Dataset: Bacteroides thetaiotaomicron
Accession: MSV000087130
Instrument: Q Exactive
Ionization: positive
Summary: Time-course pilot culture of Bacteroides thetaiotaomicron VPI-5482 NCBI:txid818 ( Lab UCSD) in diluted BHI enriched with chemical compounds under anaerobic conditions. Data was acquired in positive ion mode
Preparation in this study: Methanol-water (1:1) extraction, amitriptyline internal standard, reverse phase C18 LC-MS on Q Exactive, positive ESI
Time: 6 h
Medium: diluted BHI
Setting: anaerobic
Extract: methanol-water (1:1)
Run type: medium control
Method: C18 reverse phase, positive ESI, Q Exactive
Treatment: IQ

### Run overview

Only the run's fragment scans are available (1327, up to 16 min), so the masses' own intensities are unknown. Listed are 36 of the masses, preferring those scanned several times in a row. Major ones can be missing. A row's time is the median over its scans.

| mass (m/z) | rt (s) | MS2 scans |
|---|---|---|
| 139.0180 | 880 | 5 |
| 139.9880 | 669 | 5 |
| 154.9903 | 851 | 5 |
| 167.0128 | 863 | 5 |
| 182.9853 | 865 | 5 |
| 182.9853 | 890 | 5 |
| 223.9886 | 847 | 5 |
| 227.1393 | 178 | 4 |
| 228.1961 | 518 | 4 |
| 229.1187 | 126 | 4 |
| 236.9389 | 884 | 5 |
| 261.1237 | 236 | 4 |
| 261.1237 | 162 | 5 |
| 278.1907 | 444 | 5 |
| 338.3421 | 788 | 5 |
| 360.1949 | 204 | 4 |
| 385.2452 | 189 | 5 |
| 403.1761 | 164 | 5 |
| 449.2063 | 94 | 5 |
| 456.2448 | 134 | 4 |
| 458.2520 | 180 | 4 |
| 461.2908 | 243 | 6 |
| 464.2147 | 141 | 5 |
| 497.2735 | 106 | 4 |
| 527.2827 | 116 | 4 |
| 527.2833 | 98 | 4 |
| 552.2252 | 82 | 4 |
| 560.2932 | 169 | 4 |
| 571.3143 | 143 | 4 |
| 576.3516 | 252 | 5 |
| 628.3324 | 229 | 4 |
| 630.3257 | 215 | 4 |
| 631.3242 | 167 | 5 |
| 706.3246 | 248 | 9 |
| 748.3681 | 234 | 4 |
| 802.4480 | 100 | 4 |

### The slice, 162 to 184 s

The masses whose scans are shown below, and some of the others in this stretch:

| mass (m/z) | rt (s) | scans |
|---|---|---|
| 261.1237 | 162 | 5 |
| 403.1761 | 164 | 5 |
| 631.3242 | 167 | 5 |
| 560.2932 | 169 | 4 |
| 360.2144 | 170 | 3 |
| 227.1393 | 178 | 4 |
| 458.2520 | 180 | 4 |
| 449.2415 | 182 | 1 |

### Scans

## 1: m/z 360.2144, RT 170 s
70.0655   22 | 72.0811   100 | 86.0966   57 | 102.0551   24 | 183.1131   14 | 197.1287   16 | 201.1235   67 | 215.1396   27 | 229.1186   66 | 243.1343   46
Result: C16H30N3O6+; most likely C16H29N3O6 as [M+H]+. No structure assigned. This scan alone may not settle the call.
Annotated peaks:
  m/z 70.0655 C4H8N+
  m/z 72.0811 C4H10N+
  m/z 86.0966 C5H12N+
  m/z 102.0551 C4H8NO2+
  m/z 183.1131 C9H15N2O2+ (loss of C7H15NO4)
  m/z 197.1287 C10H17N2O2+ (loss of C6H13NO4)
  m/z 201.1235 C9H17N2O3+ (loss of C7H13NO3)
  m/z 215.1396 C10H19N2O3+ (loss of C6H11NO3)
  m/z 229.1186 C10H17N2O4+ (loss of C6H13NO2)
  m/z 243.1343 C11H19N2O4+ (loss of C5H11NO2)

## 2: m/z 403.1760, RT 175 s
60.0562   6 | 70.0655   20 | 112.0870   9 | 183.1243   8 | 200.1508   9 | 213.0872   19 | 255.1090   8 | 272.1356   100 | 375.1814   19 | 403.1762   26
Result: Tentative composition C15H27N6O5S+.
Ranked candidates for C15H28N6O6S [M+H-H2O]+:
  Arg-Asp-Met, CSCCC(NC(=O)C(CC(=O)O)NC(=O)C(N)CCCN=C(N)N)C(=O)O 47%
  none of these 53%
Annotated peaks:
  m/z 70.0655 C4H8N+
  m/z 112.0870 C5H10N3+
  m/z 183.1243 C8H15N4O+
  m/z 200.1508 C8H18N5O+
  m/z 213.0872 C9H13N2O4+ (loss of C6H14N4OS)
  m/z 255.1090 C10H15N4O4+ (loss of C5H12N2OS)
  m/z 272.1356 C10H18N5O4+ (loss of C5H9NOS)
  m/z 375.1814 C14H27N6O4S+ (loss of CO)
  m/z 403.1762 C15H27N6O5S+ (precursor)

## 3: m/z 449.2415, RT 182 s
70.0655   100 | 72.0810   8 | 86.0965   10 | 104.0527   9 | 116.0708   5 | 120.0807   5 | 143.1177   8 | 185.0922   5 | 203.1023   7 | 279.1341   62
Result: Tentative composition C22H33N4O6+. This scan alone may not settle the call.
Annotated peaks:
  m/z 70.0655 C4H8N+
  m/z 72.0810 C4H10N+
  m/z 86.0965 C5H12N+
  m/z 116.0708 C5H10NO2+
  m/z 120.0807 C8H10N+
  m/z 143.1177 C7H15N2O+
  m/z 185.0922 C8H13N2O3+
  m/z 203.1023 C8H15N2O4+
  m/z 279.1341 C14H19N2O4+ (loss of C8H14N2O2)

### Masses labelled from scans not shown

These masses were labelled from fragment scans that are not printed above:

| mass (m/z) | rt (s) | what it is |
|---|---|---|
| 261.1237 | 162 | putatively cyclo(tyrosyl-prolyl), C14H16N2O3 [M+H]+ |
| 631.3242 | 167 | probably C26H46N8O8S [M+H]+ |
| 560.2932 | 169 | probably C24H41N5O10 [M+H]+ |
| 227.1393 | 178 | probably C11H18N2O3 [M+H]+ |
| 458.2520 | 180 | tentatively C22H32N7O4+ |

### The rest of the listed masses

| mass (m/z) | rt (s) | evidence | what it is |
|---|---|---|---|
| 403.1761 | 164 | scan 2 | tentatively C15H27N6O5S+ |
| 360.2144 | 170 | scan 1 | probably C16H29N3O6 [M+H]+ |
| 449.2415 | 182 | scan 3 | tentatively C22H33N4O6+ |